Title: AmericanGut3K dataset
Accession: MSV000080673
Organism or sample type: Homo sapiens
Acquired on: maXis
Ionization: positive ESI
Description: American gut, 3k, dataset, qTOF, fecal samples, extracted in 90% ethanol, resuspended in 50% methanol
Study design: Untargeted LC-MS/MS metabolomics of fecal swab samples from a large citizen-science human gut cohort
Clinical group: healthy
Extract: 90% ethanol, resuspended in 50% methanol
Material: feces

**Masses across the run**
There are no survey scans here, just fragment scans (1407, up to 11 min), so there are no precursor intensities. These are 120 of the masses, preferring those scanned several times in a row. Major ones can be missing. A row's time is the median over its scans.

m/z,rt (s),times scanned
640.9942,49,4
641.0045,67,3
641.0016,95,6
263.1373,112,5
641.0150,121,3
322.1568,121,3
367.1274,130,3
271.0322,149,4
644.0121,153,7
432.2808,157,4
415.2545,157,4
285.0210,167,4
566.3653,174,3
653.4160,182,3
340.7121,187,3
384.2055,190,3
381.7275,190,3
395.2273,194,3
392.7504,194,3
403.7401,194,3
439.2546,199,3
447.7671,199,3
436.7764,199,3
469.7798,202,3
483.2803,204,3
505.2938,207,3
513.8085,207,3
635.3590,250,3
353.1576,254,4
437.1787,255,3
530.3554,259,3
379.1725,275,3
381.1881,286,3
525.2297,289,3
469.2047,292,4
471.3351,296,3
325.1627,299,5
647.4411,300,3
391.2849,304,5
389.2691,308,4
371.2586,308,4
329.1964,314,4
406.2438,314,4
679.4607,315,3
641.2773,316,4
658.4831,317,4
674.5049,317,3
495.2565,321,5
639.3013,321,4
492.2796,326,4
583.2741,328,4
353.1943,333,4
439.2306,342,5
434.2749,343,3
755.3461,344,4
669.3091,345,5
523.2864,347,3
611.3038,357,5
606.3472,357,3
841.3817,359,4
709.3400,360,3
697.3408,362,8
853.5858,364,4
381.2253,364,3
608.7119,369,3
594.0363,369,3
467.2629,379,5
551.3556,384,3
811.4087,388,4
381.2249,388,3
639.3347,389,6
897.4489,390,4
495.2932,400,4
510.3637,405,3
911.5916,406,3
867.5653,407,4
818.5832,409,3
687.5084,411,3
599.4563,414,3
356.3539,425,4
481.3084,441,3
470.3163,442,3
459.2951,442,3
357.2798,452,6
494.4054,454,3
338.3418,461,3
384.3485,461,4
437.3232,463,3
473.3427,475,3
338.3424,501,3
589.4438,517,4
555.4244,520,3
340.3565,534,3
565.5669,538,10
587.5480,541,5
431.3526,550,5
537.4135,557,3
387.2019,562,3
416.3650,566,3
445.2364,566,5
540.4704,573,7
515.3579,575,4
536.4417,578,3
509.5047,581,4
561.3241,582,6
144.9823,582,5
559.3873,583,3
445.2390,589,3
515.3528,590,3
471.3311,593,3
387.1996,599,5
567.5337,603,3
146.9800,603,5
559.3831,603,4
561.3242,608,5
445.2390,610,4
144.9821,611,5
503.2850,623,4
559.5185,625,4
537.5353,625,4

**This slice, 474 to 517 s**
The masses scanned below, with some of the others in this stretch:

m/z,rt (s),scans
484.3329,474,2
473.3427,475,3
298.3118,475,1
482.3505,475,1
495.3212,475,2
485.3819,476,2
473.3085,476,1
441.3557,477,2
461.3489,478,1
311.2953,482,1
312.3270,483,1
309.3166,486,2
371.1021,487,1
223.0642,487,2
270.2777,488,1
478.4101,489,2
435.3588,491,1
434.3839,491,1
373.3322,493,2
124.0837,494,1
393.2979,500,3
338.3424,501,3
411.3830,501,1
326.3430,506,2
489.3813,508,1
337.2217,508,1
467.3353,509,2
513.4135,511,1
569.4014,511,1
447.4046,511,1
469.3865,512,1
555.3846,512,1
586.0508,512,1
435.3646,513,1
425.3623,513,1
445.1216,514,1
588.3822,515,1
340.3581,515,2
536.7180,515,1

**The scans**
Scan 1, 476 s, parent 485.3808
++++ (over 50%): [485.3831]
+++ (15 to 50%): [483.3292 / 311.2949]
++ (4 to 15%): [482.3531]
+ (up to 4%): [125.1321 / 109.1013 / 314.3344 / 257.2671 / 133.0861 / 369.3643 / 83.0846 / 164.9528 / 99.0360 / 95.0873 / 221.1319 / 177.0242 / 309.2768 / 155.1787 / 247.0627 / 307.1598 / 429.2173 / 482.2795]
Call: Best ion formula, uncertain: C28H53O6+. This scan alone may not settle the call.

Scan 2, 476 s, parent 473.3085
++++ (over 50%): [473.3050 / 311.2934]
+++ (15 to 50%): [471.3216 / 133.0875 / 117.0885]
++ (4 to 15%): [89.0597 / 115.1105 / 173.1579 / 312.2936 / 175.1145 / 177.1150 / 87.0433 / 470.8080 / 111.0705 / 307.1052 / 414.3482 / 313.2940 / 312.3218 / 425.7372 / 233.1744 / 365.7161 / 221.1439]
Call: By mass alone: 89.0597 C4H9O2+, 87.0433 C4H7O2+. Often a marker: 89.0597 (polyethylene glycol unit); isomers are possible.

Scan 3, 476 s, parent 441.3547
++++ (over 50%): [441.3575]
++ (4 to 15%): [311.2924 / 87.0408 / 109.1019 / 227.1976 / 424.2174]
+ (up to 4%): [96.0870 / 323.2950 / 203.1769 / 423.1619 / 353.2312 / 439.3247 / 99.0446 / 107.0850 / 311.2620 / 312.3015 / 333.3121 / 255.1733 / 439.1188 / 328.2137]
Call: Best ion formula, uncertain: C26H49O5+. This scan alone may not settle the call.

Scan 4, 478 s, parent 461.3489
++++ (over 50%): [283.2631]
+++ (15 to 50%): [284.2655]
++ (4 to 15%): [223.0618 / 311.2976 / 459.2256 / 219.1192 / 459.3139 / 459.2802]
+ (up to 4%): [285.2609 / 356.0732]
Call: Best ion formula, uncertain: C25H49O7+. This scan alone may not settle the call. (p = 0.69).
Peak assignments: 283.2631 = C18H35O2+

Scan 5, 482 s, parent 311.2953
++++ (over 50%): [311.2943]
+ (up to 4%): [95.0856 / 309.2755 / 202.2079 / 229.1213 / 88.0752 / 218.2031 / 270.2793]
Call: Best ion formula, uncertain: C20H39O2+.

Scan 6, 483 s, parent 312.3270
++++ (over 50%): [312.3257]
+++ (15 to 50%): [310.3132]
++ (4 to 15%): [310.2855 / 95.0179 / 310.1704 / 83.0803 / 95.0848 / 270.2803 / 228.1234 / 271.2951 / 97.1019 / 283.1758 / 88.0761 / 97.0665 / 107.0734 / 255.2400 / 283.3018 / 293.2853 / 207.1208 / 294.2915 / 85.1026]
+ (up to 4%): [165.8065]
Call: Ion formula C20H42NO+; adduct and structure open. This scan alone may not settle the call.

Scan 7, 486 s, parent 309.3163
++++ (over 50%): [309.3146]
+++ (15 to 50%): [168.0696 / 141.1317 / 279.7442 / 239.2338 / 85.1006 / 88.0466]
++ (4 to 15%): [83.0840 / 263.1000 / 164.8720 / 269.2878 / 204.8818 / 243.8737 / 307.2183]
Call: Best ion formula, uncertain: C21H41O+. This scan alone may not settle the call.

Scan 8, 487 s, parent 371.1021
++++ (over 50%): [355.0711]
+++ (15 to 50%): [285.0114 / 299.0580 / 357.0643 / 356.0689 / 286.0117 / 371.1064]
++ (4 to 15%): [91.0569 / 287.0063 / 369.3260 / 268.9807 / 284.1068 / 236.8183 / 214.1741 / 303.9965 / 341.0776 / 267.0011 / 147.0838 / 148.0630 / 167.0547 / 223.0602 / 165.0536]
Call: Likely siloxane background ion. (p = 0.95)

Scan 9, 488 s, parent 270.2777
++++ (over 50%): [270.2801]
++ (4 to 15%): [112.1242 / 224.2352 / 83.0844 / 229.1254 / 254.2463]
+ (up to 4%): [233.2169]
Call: Best ion formula, uncertain: C17H36NO+. This scan alone may not settle the call. (p = 0.84).
Peak assignments: 83.0844 = C6H11+ | 254.2463 = C16H32NO+ (CH4 lost) | 270.2801 = C17H36NO+ (precursor)

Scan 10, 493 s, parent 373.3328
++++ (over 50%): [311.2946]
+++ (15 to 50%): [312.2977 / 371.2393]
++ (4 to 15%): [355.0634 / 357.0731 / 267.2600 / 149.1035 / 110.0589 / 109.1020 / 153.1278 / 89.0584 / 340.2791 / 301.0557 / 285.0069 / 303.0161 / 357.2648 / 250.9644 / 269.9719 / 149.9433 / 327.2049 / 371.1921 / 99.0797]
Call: Best ion formula, uncertain: C22H45O4+. (p = 0.58).
Peak assignments: 99.0797 = C6H11O+ | 109.1020 = C8H13+ | 153.1278 = C10H17O+ | 311.2946 = C20H39O2+ (C2H6O2 lost)
Chance of each structure for C22H44O4 [M+H]+: 2-(2-hydroxyethoxy)ethyl octadecanoate, CCCCCCCCCCCCCCCCCC(=O)OCCOCCO: 0.38 | 2-(2-hydroxyethoxy)ethyl 16-methylheptadecanoate, CC(C)CCCCCCCCCCCCCCC(=O)OCCOCCO: 0.10 | none of these: 0.52

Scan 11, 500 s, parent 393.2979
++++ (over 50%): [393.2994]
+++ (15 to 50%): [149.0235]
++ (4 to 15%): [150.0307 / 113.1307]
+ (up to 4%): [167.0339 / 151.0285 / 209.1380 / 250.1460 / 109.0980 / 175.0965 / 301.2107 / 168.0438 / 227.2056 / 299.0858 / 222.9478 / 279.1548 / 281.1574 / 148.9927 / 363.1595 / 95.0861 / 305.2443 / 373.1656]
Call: C22H42NaO4+; most likely C22H42O4 as [M+Na]+. No structure assigned.

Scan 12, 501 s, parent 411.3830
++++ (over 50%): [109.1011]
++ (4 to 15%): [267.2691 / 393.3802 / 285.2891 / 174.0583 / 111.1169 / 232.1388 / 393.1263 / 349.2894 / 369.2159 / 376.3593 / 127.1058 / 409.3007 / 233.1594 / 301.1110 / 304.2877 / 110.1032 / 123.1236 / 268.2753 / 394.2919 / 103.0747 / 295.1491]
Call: Best ion formula, uncertain: C26H51O3+. (p = 0.79).
Peak assignments: 103.0747 = C5H11O2+ | 109.1011 = C8H13+ | 111.1169 = C8H15+ | 267.2691 = C18H35O+
Chance of each structure for C26H50O3 [M+H]+: 4-(oxolan-2-yl)butan-2-yl octadecanoate, CCCCCCCCCCCCCCCCCC(=O)OC(C)CCC1CCCO1: 0.09 | 6-(oxiran-2-yl)hexyl octadecanoate, CCCCCCCCCCCCCCCCCC(=O)OCCCCCCC1CO1: 0.05 | none of these: 0.86

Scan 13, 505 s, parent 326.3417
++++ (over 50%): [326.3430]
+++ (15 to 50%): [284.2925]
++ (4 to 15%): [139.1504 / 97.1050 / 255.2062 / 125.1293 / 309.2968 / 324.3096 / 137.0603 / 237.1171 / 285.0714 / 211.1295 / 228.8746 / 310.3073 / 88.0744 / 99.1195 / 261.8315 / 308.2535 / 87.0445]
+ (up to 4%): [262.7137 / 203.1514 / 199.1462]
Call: Best ion formula, uncertain: C21H44NO+.

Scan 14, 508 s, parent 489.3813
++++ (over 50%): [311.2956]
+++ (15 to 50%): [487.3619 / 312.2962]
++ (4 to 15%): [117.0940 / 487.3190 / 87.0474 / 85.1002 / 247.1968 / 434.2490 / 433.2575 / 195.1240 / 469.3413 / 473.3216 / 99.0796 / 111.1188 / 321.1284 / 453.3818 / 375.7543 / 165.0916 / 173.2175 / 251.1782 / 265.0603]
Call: Ion formula C27H53O7+; adduct and structure open. This scan alone may not settle the call. (p = 0.94).
Peak assignments: 85.1002 = C6H13+ | 99.0796 = C6H11O+ | 165.0916 = C10H13O2+ | 251.1782 = C19H23+ | 311.2956 = C20H39O2+

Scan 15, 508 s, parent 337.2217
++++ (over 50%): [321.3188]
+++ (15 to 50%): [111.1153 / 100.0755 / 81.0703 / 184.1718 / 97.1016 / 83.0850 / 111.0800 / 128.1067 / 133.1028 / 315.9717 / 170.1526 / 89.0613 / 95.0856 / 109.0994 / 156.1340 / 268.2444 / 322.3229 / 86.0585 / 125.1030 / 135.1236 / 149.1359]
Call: By mass alone: 97.1016 C7H13+, 95.0856 C7H11+, 83.0850 C6H11+, 81.0703 C6H9+.

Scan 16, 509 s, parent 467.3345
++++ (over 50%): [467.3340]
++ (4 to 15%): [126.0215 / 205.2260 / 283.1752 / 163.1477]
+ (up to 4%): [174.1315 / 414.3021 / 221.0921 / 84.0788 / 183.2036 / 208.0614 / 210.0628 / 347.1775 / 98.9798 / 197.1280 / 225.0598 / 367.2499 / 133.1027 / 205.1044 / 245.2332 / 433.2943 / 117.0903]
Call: Best ion formula, uncertain: C27H47O6+. This scan alone may not settle the call.

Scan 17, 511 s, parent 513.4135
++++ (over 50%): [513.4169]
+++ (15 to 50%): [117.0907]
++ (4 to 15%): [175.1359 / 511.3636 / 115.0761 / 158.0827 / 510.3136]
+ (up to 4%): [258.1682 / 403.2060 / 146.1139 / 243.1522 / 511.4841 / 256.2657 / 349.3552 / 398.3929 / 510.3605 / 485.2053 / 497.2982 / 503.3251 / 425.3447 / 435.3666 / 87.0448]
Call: By mass alone: 115.0761 C6H11O2+, 87.0448 C4H7O2+.

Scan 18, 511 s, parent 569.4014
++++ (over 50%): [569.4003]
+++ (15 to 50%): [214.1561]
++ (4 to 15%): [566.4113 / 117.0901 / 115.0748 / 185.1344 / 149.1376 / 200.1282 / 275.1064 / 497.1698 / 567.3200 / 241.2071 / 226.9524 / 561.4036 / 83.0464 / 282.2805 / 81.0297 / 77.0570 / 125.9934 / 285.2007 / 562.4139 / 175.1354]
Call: Best ion formula, uncertain: C30H58NaO8+. This scan alone may not settle the call.

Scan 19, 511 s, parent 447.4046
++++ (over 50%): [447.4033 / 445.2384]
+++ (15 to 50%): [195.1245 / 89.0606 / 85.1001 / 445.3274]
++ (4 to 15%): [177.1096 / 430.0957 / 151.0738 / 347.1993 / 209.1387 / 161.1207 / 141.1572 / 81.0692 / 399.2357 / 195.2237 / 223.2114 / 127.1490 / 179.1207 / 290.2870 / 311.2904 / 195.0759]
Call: Ion formula C26H55O5+; adduct and structure open. This scan alone may not settle the call.

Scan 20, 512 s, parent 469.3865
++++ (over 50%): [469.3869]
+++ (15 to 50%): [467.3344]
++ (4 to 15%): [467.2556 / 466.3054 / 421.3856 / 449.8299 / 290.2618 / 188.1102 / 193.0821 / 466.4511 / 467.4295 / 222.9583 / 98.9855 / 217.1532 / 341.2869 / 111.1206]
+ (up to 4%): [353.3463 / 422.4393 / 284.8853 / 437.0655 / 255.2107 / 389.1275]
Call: Best ion formula, uncertain: C26H54NaO5+. This ion alone may not settle the call.

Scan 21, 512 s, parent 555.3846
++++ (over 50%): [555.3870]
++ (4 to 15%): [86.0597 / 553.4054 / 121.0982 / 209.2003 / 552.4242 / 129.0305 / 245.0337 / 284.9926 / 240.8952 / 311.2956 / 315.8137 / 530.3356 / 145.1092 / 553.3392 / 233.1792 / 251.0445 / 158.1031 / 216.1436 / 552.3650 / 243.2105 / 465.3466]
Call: Best ion formula, uncertain: C29H56NaO8+. This ion alone may not settle the call.

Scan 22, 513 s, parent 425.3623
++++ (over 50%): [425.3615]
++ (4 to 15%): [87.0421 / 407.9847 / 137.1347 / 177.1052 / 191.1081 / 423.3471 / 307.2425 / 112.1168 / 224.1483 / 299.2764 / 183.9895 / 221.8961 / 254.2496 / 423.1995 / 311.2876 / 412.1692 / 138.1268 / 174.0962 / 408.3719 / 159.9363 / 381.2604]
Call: Best ion formula, uncertain: C26H49O4+. This scan alone may not settle the call.

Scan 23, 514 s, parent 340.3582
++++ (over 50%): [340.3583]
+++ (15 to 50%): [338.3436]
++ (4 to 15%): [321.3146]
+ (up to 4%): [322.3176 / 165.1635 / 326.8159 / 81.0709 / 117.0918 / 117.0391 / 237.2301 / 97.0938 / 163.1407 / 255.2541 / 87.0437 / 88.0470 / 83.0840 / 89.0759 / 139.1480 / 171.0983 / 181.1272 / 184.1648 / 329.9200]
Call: Best ion formula, uncertain: C22H46NO+. This scan alone may not settle the call.

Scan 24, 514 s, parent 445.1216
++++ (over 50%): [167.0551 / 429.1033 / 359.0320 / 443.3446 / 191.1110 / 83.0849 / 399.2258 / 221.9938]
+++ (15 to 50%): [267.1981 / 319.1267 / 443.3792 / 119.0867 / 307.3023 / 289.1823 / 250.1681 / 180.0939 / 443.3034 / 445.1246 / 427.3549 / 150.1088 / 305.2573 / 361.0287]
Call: Best ion formula, uncertain: C20H26KN2O5S+. This scan alone may not settle the call.

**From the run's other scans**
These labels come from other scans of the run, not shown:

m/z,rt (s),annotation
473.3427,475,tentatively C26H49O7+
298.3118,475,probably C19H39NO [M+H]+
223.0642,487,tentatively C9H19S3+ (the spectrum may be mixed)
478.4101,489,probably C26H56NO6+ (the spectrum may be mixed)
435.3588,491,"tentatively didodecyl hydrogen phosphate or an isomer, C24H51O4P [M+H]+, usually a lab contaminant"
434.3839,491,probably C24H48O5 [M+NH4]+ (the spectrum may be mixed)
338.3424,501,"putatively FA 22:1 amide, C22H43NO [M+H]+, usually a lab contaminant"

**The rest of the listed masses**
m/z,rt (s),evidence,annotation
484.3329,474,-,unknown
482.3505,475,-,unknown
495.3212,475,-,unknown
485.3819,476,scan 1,tentatively C28H53O6+
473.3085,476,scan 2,unknown
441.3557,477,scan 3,tentatively C26H49O5+
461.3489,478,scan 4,tentatively C25H49O7+
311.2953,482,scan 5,tentatively C20H39O2+
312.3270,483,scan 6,probably C20H42NO+
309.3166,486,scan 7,tentatively C21H41O+
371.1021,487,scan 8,probably a siloxane background ion
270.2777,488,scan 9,tentatively C17H36NO+
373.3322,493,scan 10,tentatively C22H45O4+
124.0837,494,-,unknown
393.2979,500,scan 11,probably C22H42O4 [M+Na]+
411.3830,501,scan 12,tentatively C26H51O3+
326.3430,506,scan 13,tentatively C21H44NO+
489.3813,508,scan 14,probably C27H53O7+
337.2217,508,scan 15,unknown
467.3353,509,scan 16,tentatively C27H47O6+
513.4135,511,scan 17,unknown
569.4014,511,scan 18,tentatively C30H58NaO8+
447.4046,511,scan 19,probably C26H55O5+
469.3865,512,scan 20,tentatively C26H54NaO5+
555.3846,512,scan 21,tentatively C29H56NaO8+
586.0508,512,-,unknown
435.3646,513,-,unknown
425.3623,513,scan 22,tentatively C26H49O4+
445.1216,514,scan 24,tentatively C20H26KN2O5S+
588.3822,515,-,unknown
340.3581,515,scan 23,tentatively C22H46NO+
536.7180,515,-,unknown